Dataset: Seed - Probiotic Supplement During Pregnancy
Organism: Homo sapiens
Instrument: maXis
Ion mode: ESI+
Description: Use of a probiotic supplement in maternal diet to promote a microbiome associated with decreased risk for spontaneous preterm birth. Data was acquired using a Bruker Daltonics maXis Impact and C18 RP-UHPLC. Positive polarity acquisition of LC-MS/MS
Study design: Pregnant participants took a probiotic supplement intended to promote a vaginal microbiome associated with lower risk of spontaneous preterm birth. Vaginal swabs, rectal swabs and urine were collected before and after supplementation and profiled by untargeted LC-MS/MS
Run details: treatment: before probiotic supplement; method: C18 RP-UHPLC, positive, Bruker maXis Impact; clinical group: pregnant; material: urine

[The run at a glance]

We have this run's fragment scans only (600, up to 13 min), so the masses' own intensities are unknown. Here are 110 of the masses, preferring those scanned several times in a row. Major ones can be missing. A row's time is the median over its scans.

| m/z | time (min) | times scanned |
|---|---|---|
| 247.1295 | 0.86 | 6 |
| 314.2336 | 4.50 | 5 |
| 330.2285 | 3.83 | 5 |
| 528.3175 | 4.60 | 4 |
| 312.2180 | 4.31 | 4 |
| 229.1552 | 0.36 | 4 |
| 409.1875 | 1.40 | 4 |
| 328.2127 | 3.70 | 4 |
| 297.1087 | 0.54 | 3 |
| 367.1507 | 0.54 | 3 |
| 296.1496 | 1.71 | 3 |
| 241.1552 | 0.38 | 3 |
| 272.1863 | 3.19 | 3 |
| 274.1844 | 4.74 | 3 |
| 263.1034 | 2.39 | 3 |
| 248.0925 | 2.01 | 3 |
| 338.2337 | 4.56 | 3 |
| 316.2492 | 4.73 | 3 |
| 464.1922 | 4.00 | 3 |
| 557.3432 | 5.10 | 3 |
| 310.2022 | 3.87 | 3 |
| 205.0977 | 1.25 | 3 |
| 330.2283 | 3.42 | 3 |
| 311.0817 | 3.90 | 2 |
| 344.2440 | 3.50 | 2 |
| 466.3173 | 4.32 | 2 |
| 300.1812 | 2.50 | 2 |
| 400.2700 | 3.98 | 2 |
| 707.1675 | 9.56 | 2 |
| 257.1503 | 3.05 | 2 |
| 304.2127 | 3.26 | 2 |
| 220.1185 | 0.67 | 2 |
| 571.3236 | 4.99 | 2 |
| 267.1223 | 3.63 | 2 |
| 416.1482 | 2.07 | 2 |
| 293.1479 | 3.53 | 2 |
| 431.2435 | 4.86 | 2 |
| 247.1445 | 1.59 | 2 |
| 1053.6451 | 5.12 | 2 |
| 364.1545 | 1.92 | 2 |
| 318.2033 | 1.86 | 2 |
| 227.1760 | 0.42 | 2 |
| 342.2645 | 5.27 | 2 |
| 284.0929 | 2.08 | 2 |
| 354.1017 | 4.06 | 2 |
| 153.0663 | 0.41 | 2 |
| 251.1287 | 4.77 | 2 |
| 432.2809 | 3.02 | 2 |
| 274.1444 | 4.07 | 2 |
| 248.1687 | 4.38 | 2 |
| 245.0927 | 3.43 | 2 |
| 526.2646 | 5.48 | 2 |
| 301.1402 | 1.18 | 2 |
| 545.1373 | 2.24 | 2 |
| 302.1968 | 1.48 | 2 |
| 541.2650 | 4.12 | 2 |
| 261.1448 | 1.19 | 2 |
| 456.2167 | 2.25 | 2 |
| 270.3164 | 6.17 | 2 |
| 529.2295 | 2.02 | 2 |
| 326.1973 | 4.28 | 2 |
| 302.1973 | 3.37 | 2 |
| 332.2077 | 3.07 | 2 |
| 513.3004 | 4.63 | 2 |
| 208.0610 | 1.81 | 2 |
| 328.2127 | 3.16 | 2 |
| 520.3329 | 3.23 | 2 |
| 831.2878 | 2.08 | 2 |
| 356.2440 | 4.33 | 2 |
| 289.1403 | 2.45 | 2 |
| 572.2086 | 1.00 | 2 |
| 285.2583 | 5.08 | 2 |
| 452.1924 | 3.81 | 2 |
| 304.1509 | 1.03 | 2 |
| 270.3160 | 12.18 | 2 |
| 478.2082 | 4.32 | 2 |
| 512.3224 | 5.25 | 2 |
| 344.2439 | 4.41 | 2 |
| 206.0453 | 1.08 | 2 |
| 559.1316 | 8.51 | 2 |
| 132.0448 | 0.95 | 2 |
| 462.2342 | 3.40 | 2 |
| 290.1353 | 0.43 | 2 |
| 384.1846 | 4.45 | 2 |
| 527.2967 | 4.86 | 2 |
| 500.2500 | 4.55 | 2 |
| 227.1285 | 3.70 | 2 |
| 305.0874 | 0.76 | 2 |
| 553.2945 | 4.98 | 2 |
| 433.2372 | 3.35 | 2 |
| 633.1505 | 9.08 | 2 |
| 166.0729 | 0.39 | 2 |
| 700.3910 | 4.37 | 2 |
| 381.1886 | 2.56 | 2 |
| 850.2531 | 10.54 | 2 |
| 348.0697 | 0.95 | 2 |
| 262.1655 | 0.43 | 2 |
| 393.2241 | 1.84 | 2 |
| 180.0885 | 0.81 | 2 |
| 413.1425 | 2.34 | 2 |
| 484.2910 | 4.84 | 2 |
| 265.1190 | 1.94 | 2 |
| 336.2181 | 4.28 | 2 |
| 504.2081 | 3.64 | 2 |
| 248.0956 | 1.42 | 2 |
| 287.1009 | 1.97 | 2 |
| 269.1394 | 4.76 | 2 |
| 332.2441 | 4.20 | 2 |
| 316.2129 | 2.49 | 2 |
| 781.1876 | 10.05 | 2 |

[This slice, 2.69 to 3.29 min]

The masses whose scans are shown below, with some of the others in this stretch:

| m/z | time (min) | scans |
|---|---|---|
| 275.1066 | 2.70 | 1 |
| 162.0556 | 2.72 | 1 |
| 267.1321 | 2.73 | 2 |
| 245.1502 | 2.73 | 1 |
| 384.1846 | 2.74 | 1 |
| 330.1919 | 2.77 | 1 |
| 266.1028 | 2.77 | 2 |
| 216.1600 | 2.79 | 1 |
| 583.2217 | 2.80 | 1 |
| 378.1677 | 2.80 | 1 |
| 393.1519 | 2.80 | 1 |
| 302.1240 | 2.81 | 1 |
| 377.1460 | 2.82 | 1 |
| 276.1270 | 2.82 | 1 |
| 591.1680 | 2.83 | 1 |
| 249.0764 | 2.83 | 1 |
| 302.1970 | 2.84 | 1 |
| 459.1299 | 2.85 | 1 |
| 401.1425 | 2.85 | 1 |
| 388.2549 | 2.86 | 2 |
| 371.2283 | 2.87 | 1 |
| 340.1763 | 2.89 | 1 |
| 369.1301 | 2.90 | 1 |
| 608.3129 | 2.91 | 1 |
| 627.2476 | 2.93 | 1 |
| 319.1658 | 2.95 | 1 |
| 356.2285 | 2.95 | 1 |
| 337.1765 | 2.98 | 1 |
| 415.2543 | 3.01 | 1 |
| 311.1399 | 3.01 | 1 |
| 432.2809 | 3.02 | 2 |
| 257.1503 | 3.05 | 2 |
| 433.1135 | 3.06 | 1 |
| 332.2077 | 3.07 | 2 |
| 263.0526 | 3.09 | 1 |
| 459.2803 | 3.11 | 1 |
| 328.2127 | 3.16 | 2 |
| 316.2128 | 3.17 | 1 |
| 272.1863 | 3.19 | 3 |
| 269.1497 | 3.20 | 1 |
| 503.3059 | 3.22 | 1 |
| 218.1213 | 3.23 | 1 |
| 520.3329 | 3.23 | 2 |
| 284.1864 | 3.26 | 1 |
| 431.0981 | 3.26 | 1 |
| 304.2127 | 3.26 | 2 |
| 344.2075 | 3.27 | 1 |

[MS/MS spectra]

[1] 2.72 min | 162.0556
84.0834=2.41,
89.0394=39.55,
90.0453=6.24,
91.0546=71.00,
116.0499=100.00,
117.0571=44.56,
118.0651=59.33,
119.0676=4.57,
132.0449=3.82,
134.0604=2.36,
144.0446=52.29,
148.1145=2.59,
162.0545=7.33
Level 2: Indole-3-carboxylic acid | C9H7NO2 | [M+H]+ | c1ccc2[nH]cc(C(=O)O)c2c1 Regioisomers cannot be ruled out by MS2.
Peak formulas, by exact mass:
m/z 89.0394 C7H5+
m/z 91.0546 C7H7+
m/z 116.0499 C8H6N+
m/z 117.0571 C8H7N+•
m/z 118.0651 C8H8N+
m/z 144.0446 C9H6NO+
m/z 162.0545 precursor

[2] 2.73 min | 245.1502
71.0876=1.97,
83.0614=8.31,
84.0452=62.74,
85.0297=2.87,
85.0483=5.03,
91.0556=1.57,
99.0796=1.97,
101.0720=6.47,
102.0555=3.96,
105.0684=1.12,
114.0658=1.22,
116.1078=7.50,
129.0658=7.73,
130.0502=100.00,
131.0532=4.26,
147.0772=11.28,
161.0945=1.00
Level 2: C11H20N2O4 | [M+H]+ | CCCCCC(=O)NC(CCC(N)=O)C(=O)O Regioisomers cannot be ruled out by MS2.
Peak formulas, by exact mass:
m/z 83.0614 C4H7N2+
m/z 84.0452 C4H6NO+
m/z 101.0720 C4H9N2O+
m/z 102.0555 C4H8NO2+
m/z 116.1078 C6H14NO+ from *NC(=O)CCCCC
m/z 129.0658 C5H9N2O2+
m/z 130.0502 C5H8NO3+ from *C(CCC(N)=O)C(=O)O
m/z 147.0772 C5H11N2O3+ from *NC(CCC(N)=O)C(=O)O

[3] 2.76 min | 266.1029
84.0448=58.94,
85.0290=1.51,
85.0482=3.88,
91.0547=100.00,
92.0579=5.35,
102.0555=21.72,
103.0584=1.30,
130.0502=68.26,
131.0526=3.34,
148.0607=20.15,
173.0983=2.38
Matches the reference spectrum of N-Phenylacetylglutamic acid. Formula C13H15NO5, ion [M+H]+, structure O=C(O)CCC(NC(=O)Cc1ccccc1)C(=O)O. Regioisomers cannot be ruled out by MS2. Compound class: Carboxylic acids and derivatives.
Peak formulas, by exact mass:
m/z 84.0448 C4H6NO+
m/z 85.0290 C4H5O2+
m/z 91.0547 C7H7+ benzyl/tropylium
m/z 102.0555 C4H8NO2+
m/z 130.0502 C5H8NO3+
m/z 148.0607 C5H10NO4+ from *NC(CCC(=O)O)C(=O)O

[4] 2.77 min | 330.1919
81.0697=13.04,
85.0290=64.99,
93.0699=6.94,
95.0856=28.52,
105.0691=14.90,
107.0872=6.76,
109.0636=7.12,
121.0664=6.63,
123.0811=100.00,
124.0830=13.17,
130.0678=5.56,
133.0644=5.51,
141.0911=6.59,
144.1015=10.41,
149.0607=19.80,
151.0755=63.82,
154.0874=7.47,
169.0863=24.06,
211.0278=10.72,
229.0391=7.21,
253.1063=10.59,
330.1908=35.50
[M+H]+ of CAR 9:2;O2, C16H27NO6 (rule-based lipid annotation).
Peak formulas, by exact mass:
m/z 81.0697 C6H9+
m/z 85.0290 C4H5O2+
m/z 93.0699 C7H9+
m/z 95.0856 C7H11+
m/z 123.0811 C8H11O+
m/z 133.0644 C9H9O+
m/z 141.0911 C8H13O2+
m/z 144.1015 C7H14NO2+
m/z 149.0607 C9H9O2+
m/z 151.0755 C9H11O2+
m/z 154.0874 C8H12NO2+
m/z 169.0863 C9H13O3+
m/z 330.1908 precursor

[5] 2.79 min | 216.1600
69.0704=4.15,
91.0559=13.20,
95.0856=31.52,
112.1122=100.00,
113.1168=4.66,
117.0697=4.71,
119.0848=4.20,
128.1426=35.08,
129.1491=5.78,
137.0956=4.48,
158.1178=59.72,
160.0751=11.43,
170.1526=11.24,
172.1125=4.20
Likely formula C11H21NO3 ([M+H]+, ion C11H22NO3+). Likely class: Carboxylic acids and derivatives.
Peak formulas, by exact mass:
m/z 69.0704 C5H9+
m/z 95.0856 C7H11+
m/z 112.1122 C7H14N+
m/z 117.0697 C9H9+
m/z 137.0956 C9H13O+
m/z 158.1178 C8H16NO2+

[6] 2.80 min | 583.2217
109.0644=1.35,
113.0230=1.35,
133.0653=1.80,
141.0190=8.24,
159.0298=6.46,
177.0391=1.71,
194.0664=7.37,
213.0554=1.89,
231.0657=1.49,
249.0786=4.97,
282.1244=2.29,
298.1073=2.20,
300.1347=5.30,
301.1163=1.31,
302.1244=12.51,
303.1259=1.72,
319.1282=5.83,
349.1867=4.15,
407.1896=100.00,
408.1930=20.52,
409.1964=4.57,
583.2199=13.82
Likely formula C22H40O16 ([M+Na]+, ion C22H40NaO16+). This ion alone may not settle the call.
Peak formulas, by exact mass:
m/z 141.0190 C6H5O4+
m/z 159.0298 C6H7O5+
m/z 349.1867 C16H29O8+
m/z 407.1896 C16H32NaO10+
m/z 583.2199 precursor

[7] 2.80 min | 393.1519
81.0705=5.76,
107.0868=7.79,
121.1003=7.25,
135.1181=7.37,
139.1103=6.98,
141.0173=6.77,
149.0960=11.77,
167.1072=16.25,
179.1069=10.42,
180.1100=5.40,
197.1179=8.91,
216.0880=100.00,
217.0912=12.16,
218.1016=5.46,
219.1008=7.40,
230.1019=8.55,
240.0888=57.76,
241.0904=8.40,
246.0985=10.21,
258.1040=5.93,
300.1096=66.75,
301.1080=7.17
Tentatively COC(=O)NC(C(=O)OC)C(O)Cc1c(C)nc2n(C)c3nc[nH]c3c(=O)n12 (C16H20N6O6, [M+H]+).
Peak formulas, by exact mass:
m/z 81.0705 C6H9+
m/z 107.0868 C8H11+
m/z 135.1181 C10H15+
m/z 149.0960 C10H13O+
m/z 167.1072 C10H15O2+
m/z 179.1069 C11H15O2+
m/z 197.1179 C11H17O3+
m/z 240.0888 C12H10N5O+
m/z 300.1096 C14H14N5O3+
Ranked candidates for C16H20N6O6 [M+H]+:
COC(=O)NC(C(=O)OC)C(O)Cc1c(C)nc2n(C)c3nc[nH]c3c(=O)n12 0.62
COC(=O)NC(CC(O)c1c(C)nc2n(C)c3nc[nH]c3c(=O)n12)C(=O)OC (in silico) 0.03
something else 0.35

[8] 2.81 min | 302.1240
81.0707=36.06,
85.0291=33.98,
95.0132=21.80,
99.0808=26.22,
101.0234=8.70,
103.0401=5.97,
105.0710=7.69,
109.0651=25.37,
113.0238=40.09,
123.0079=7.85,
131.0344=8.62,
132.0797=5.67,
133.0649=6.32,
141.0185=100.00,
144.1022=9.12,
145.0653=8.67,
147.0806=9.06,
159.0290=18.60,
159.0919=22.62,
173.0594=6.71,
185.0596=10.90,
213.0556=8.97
Composition C13H20NO7+; not identified further.
Peak formulas, by exact mass:
m/z 81.0707 C6H9+
m/z 85.0291 C4H5O2+
m/z 95.0132 C5H3O2+
m/z 99.0808 C6H11O+
m/z 101.0234 C4H5O3+
m/z 103.0401 C4H7O3+
m/z 105.0710 C8H9+
m/z 109.0651 C7H9O+
m/z 113.0238 C5H5O3+
m/z 131.0344 C5H7O4+
m/z 133.0649 C9H9O+
m/z 141.0185 C6H5O4+
m/z 145.0653 C10H9O+
m/z 147.0806 C10H11O+
m/z 159.0290 C6H7O5+
m/z 173.0594 C11H9O2+
m/z 185.0596 C12H9O2+
m/z 213.0556 C13H9O3+

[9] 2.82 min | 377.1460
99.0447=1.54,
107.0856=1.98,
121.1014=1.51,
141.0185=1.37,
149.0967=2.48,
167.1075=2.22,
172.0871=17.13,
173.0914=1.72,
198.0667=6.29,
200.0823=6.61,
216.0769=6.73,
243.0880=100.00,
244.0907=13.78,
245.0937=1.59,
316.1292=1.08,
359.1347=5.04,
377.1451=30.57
C17H20N4O6, seen as [M+H]+. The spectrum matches Riboflavin, Cc1cc2nc3c(=O)[nH]c(=O)nc-3n(CC(O)C(O)C(O)CO)c2cc1C (MSI level 2). Stereochemistry is not determined. (Organoheterocyclic compounds > Pteridines and derivatives).
Peak formulas, by exact mass:
m/z 99.0447 C5H7O2+
m/z 172.0871 C10H10N3+
m/z 198.0667 C11H8N3O+
m/z 200.0823 C11H10N3O+
m/z 316.1292 C16H18N3O4+
m/z 377.1451 precursor

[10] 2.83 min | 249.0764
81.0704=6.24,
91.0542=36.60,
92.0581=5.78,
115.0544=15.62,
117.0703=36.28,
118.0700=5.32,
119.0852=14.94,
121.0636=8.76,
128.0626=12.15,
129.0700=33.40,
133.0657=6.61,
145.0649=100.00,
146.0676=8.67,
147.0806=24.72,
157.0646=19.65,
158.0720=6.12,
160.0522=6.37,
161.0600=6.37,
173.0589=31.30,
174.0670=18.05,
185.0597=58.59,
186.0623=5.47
Likely formula C13H12O5 ([M+H]+, ion C13H13O5+).
Peak formulas, by exact mass:
m/z 81.0704 C6H9+
m/z 91.0542 C7H7+
m/z 115.0544 C9H7+
m/z 117.0703 C9H9+
m/z 119.0852 C9H11+
m/z 128.0626 C10H8+•
m/z 129.0700 C10H9+
m/z 133.0657 C9H9O+
m/z 145.0649 C10H9O+
m/z 147.0806 C10H11O+
m/z 157.0646 C11H9O+
m/z 161.0600 C10H9O2+
m/z 185.0597 C12H9O2+

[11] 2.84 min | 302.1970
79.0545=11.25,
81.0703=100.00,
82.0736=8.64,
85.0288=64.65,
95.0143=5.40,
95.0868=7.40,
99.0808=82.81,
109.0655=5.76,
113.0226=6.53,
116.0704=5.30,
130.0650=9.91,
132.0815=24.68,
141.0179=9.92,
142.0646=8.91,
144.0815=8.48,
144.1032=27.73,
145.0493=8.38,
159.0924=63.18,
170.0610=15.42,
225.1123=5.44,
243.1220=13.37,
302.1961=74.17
acylcarnitine; CAR 8:1;O; C15H27NO5; [M+H]+. The places of the oxygens and of any double bond are not determined.
Peak formulas, by exact mass:
m/z 79.0545 C6H7+
m/z 81.0703 C6H9+
m/z 85.0288 C4H5O2+
m/z 95.0868 C7H11+
m/z 99.0808 C6H11O+
m/z 109.0655 C7H9O+
m/z 116.0704 C5H10NO2+
m/z 130.0650 C9H8N+
m/z 132.0815 C9H10N+
m/z 141.0179 C6H5O4+
m/z 144.0815 C10H10N+
m/z 144.1032 C7H14NO2+
m/z 145.0493 C6H9O4+
m/z 225.1123 C12H17O4+
m/z 302.1961 precursor

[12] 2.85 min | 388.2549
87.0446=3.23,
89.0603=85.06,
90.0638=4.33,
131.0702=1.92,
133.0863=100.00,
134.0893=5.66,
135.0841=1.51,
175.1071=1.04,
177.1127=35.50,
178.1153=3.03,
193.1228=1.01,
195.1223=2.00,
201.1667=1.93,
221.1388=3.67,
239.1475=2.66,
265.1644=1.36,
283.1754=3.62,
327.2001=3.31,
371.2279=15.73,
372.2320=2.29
[M+NH4]+ of C16H34O9, probably Octaethylene glycol, OCCOCCOCCOCCOCCOCCOCCOCCO. Likely class: Organooxygen compounds.
Peak formulas, by exact mass:
m/z 89.0603 C4H9O2+ from *CCOCCO
m/z 133.0863 C6H13O3+ from *CCOCCOCCO
m/z 177.1127 C8H17O4+ from *CCOCCOCCOCCO
m/z 371.2279 C16H35O9+
Ranked candidates for C16H34O9 [M+NH4]+:
Octaethylene glycol, OCCOCCOCCOCCOCCOCCOCCOCCO 0.89
something else 0.11

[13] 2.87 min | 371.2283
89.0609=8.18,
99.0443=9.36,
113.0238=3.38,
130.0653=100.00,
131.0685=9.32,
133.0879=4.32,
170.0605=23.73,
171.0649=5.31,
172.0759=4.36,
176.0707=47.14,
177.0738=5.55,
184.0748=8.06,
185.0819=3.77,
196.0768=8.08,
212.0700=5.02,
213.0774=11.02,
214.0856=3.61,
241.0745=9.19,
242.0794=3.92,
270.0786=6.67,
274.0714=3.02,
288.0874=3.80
Appears at about the same time as scan 12, and together they fit one molecule, C16H34O9, as [M+NH4]+ there and [M+H]+ here. So this ion is probably C16H35O9+.

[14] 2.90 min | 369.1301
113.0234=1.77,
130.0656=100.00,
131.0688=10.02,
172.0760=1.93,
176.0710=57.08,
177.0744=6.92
Likely formula C16H17NO8 ([M+NH4]+, ion C16H21N2O8+).
Peak formulas, by exact mass:
m/z 130.0656 C9H8N+
m/z 176.0710 C10H10NO2+
Ranked candidates for C16H17NO8 [M+NH4]+:
O=C(O)Cc1cn(C2OC(C(=O)O)C(O)C(O)C2O)c2ccccc12 (in silico) 0.13
Indolylacetylglucuronide, O=C(Cc1c[nH]c2ccccc12)OC1OC(C(=O)O)C(O)C(O)C1O 0.05
something else 0.82

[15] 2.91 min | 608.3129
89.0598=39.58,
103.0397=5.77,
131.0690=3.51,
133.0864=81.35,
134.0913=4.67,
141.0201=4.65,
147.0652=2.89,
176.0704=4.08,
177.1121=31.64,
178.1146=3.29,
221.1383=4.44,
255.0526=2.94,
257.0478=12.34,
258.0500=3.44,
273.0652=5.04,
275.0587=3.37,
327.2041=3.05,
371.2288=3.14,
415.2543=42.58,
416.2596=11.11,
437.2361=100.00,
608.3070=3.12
Small ions: 133.0864 C6H13O3+, 103.0397 C4H7O3+, 89.0598 C4H9O2+.

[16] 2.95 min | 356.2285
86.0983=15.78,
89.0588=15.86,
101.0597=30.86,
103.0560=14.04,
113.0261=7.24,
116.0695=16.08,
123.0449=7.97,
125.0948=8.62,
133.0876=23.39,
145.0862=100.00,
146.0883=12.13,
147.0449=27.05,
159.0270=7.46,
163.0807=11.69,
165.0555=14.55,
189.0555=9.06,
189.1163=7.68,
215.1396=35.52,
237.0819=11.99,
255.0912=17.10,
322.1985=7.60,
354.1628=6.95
Small ions: 145.0862 C7H13O3+, 123.0449 C7H7O2+.

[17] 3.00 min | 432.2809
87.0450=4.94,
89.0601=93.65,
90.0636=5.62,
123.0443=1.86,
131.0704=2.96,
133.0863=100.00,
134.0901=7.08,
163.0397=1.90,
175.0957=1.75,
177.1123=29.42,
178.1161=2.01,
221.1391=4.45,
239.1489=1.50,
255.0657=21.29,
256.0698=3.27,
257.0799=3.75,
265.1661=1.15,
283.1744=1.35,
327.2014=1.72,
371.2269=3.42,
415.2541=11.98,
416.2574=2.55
[M+NH4]+ of C18H38O10, probably Nonaethylene glycol, OCCOCCOCCOCCOCCOCCOCCOCCOCCO. Likely class: Organooxygen compounds.
Peak formulas, by exact mass:
m/z 87.0450 C4H7O2+
m/z 89.0601 C4H9O2+ from *CCOCCO
m/z 133.0863 C6H13O3+ from *CCOCCOCCO
m/z 177.1123 C8H17O4+ from *CCOCCOCCOCCO
m/z 221.1391 C10H21O5+ from *CCOCCOCCOCCOCCO
m/z 415.2541 C18H39O10+
Ranked candidates for C18H38O10 [M+NH4]+:
Nonaethylene glycol, OCCOCCOCCOCCOCCOCCOCCOCCOCCO 0.87
something else 0.13

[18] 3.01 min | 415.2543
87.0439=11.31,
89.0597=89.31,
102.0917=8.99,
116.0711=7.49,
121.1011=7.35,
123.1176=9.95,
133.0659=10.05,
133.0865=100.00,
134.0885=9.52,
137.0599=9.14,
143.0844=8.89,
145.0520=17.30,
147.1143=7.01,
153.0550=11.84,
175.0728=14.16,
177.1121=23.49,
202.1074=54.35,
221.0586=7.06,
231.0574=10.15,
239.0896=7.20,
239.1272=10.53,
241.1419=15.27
Appears at about the same time as scan 17, and together they fit one molecule, C18H38O10, as [M+NH4]+ there and [M+H]+ here. [M+H]+ of C18H38O10, probably Nonaethylene glycol, OCCOCCOCCOCCOCCOCCOCCOCCOCCO.
Peak formulas, by exact mass:
m/z 87.0439 C4H7O2+
m/z 89.0597 C4H9O2+ from *CCOCCO
m/z 121.1011 C9H13+
m/z 123.1176 C9H15+
m/z 133.0659 C9H9O+
m/z 133.0865 C6H13O3+ from *CCOCCOCCO
m/z 137.0599 C8H9O2+
m/z 153.0550 C8H9O3+
m/z 177.1121 C8H17O4+ from *CCOCCOCCOCCO
Ranked candidates for C18H38O10 [M+H]+:
Nonaethylene glycol, OCCOCCOCCOCCOCCOCCOCCOCCOCCO 0.82
COCOCOCCCOCOCCCOCOCCCOCCOCCO 0.04
OCCOCCOCCOCC(COCCO)COCCOCCOCCO 0.04
something else 0.10

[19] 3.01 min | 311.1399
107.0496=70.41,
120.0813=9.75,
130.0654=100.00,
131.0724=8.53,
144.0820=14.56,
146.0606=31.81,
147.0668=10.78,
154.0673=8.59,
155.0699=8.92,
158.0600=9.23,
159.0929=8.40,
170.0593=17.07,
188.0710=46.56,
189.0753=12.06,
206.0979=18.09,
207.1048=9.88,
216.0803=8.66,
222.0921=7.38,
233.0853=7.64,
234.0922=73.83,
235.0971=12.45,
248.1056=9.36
[M+H]+ of C18H18N2O3; a weak lead is O=C(O)C(Cc1c[nH]c2ccccc12)NCc1ccc(O)cc1 or something close to it.
Peak formulas, by exact mass:
m/z 107.0496 C7H7O+
m/z 120.0813 C8H10N+
m/z 130.0654 C9H8N+
m/z 144.0820 C10H10N+
m/z 146.0606 C9H8NO+
m/z 155.0699 C8H11O3+
m/z 158.0600 C10H8NO+
m/z 159.0929 C10H11N2+
m/z 188.0710 C11H10NO2+
m/z 206.0979 C15H12N+
m/z 222.0921 C15H12NO+
m/z 234.0922 C16H12NO+
Ranked candidates for C18H18N2O3 [M+H]+:
O=C(O)C(Cc1c[nH]c2ccccc12)NCc1ccc(O)cc1 0.28
O=C(O)C(Cc1c[nH]c2ccccc12)NCc1ccccc1O 0.04
something else 0.68

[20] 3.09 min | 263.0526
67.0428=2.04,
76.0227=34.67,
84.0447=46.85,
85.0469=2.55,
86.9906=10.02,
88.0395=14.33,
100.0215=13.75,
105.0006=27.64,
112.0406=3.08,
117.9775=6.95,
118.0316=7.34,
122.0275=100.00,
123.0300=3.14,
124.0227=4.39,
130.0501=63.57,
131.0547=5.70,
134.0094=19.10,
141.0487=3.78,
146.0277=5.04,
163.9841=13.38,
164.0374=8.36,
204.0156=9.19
[M+H]+ of C9H14N2O3S2, probably N-Acetyl-S-(N-allylthiocarbamoyl)-cysteine, C=CCNC(=S)SCC(NC(C)=O)C(=O)O. Likely class: Carboxylic acids and derivatives.
Peak formulas, by exact mass:
m/z 76.0227 C2H6NS+
m/z 84.0447 C4H6NO+
m/z 86.9906 C3H3OS+
m/z 88.0395 C3H6NO2+
m/z 100.0215 C4H6NS+ from *C(=S)NCC=C
m/z 105.0006 C3H5O2S+
m/z 117.9775 C3H4NS2+
m/z 118.0316 C4H8NOS+
m/z 122.0275 C3H8NO2S+
m/z 124.0227 C6H6NS+
m/z 130.0501 C5H8NO3+ from *CC(NC(C)=O)C(=O)O
m/z 134.0094 C4H8NS2+ from *SC(=S)NCC=C
m/z 146.0277 C5H8NO2S+
m/z 163.9841 C4H6NO2S2+
m/z 164.0374 C5H10NO3S+ from *SCC(NC(C)=O)C(=O)O
m/z 204.0156 C7H10NO2S2+ from *C(CSC(=S)NCC=C)C(=O)O
Ranked candidates for C9H14N2O3S2 [M+H]+:
N-Acetyl-S-(N-allylthiocarbamoyl)-cysteine, C=CCNC(=S)SCC(NC(C)=O)C(=O)O 0.72
something else 0.28

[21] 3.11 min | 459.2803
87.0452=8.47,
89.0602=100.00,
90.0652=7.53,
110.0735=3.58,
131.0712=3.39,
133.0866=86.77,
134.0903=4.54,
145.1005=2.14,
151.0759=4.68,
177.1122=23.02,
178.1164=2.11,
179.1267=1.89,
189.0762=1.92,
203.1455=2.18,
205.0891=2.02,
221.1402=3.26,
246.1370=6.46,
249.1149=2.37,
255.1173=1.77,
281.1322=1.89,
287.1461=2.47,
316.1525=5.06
[M+H]+ of C20H42O11, probably decaethylene glycol, OCCOCCOCCOCCOCCOCCOCCOCCOCCOCCO. Likely class: Organooxygen compounds.
Peak formulas, by exact mass:
m/z 87.0452 C4H7O2+
m/z 89.0602 C4H9O2+ from *CCOCCO
m/z 133.0866 C6H13O3+ from *CCOCCOCCO
m/z 151.0759 C9H11O2+
m/z 177.1122 C8H17O4+ from *CCOCCOCCOCCO
Ranked candidates for C20H42O11 [M+H]+:
decaethylene glycol, OCCOCCOCCOCCOCCOCCOCCOCCOCCOCCO 0.88
something else 0.12

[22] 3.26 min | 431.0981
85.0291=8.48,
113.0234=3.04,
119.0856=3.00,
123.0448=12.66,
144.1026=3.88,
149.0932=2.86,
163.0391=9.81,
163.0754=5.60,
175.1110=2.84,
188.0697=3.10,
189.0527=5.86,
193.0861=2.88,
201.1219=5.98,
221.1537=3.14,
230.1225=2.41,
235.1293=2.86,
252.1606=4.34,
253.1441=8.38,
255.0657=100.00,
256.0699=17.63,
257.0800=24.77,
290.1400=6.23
Likely formula C21H18O10 ([M+H]+, ion C21H19O10+). This scan alone may not settle the call.
Peak formulas, by exact mass:
m/z 85.0291 C4H5O2+
m/z 123.0448 C7H7O2+
m/z 163.0391 C9H7O3+
m/z 163.0754 C10H11O2+
m/z 255.0657 C15H11O4+

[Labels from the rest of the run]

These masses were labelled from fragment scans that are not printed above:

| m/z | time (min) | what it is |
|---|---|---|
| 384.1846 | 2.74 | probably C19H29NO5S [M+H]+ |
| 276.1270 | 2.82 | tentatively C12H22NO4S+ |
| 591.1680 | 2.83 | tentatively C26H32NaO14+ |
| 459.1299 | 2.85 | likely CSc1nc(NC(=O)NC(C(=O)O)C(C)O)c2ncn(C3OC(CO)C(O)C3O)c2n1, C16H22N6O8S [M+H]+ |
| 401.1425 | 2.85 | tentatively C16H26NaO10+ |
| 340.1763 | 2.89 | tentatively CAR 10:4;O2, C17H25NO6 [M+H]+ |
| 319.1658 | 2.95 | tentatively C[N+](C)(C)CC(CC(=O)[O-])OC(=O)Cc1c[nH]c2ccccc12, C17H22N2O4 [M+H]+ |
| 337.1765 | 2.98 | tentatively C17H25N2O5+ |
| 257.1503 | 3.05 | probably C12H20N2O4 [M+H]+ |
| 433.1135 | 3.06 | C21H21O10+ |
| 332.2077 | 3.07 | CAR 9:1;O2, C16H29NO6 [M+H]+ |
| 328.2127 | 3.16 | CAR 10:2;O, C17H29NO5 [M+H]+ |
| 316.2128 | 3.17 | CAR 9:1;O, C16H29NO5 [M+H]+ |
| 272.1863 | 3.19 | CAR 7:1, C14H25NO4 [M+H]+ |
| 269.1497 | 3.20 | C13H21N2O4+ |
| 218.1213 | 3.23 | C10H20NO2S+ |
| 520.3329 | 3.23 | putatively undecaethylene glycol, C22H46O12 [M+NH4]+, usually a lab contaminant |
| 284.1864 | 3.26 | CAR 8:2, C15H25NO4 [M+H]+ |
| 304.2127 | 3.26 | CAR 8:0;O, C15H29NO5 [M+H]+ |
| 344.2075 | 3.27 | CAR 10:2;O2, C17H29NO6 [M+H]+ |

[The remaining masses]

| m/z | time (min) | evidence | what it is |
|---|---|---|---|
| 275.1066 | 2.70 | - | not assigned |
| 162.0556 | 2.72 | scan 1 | putatively Indole-3-carboxylic acid, C9H7NO2 [M+H]+ |
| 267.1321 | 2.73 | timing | probably [M+Na]+ of the molecule that gives 245.1502 (putatively CCCCCC(=O)NC(CCC(N)=O)C(=O)O) |
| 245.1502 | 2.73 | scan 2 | putatively CCCCCC(=O)NC(CCC(N)=O)C(=O)O, C11H20N2O4 [M+H]+ |
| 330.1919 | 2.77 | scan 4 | CAR 9:2;O2, C16H27NO6 [M+H]+ |
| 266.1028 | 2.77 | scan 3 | putatively N-Phenylacetylglutamic acid, C13H15NO5 [M+H]+ |
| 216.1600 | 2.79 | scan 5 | probably C11H21NO3 [M+H]+ |
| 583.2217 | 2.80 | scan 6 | probably C22H40O16 [M+Na]+ |
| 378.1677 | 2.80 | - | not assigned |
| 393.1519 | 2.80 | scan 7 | tentatively COC(=O)NC(C(=O)OC)C(O)Cc1c(C)nc2n(C)c3nc[nH]c3c(=O)n12, C16H20N6O6 [M+H]+ |
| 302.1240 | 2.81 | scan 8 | C13H20NO7+ |
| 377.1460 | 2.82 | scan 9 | putatively Riboflavin, C17H20N4O6 [M+H]+ |
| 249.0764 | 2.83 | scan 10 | probably C13H12O5 [M+H]+ |
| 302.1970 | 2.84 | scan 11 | CAR 8:1;O, C15H27NO5 [M+H]+ |
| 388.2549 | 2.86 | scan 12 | likely Octaethylene glycol, C16H34O9 [M+NH4]+, usually a lab contaminant |
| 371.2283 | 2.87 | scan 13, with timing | probably [M+H]+ of the molecule that gives 388.2549 (likely Octaethylene glycol), usually a lab contaminant |
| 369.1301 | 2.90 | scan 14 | probably C16H17NO8 [M+NH4]+ |
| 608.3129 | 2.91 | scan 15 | not assigned |
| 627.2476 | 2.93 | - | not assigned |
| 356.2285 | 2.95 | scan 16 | not assigned |
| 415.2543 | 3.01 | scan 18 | likely Nonaethylene glycol, C18H38O10 [M+H]+, usually a lab contaminant |
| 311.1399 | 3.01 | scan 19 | tentatively O=C(O)C(Cc1c[nH]c2ccccc12)NCc1ccc(O)cc1 or an isomer, C18H18N2O3 [M+H]+ |
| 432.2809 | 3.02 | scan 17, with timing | probably [M+NH4]+ of the molecule that gives 415.2543 (likely Nonaethylene glycol), usually a lab contaminant |
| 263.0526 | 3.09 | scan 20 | likely N-Acetyl-S-(N-allylthiocarbamoyl)-cysteine, C9H14N2O3S2 [M+H]+ |
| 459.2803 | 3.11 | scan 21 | likely decaethylene glycol, C20H42O11 [M+H]+, usually a lab contaminant |
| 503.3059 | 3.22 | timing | probably [M+H]+ of the molecule that gives 520.3329 (putatively undecaethylene glycol), usually a lab contaminant |
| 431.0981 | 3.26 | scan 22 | probably C21H18O10 [M+H]+ |

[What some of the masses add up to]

- At 2.73 min, 2 masses probably come from one molecule, putatively CCCCCC(=O)NC(CCC(N)=O)C(=O)O (C11H20N2O4): 245.1502 [M+H]+ and 267.1321 [M+Na]+.
- At 2.86 min, 2 masses probably come from one molecule, likely Octaethylene glycol (C16H34O9), usually a lab contaminant: 388.2549 [M+NH4]+ and 371.2283 [M+H]+.
- At 3.01 min, 2 masses probably come from one molecule, likely Nonaethylene glycol (C18H38O10), usually a lab contaminant: 415.2543 [M+H]+ and 432.2809 [M+NH4]+.
- At 3.23 min, 2 masses probably come from one molecule, putatively undecaethylene glycol (C22H46O12), usually a lab contaminant: 520.3329 [M+NH4]+ and 503.3059 [M+H]+.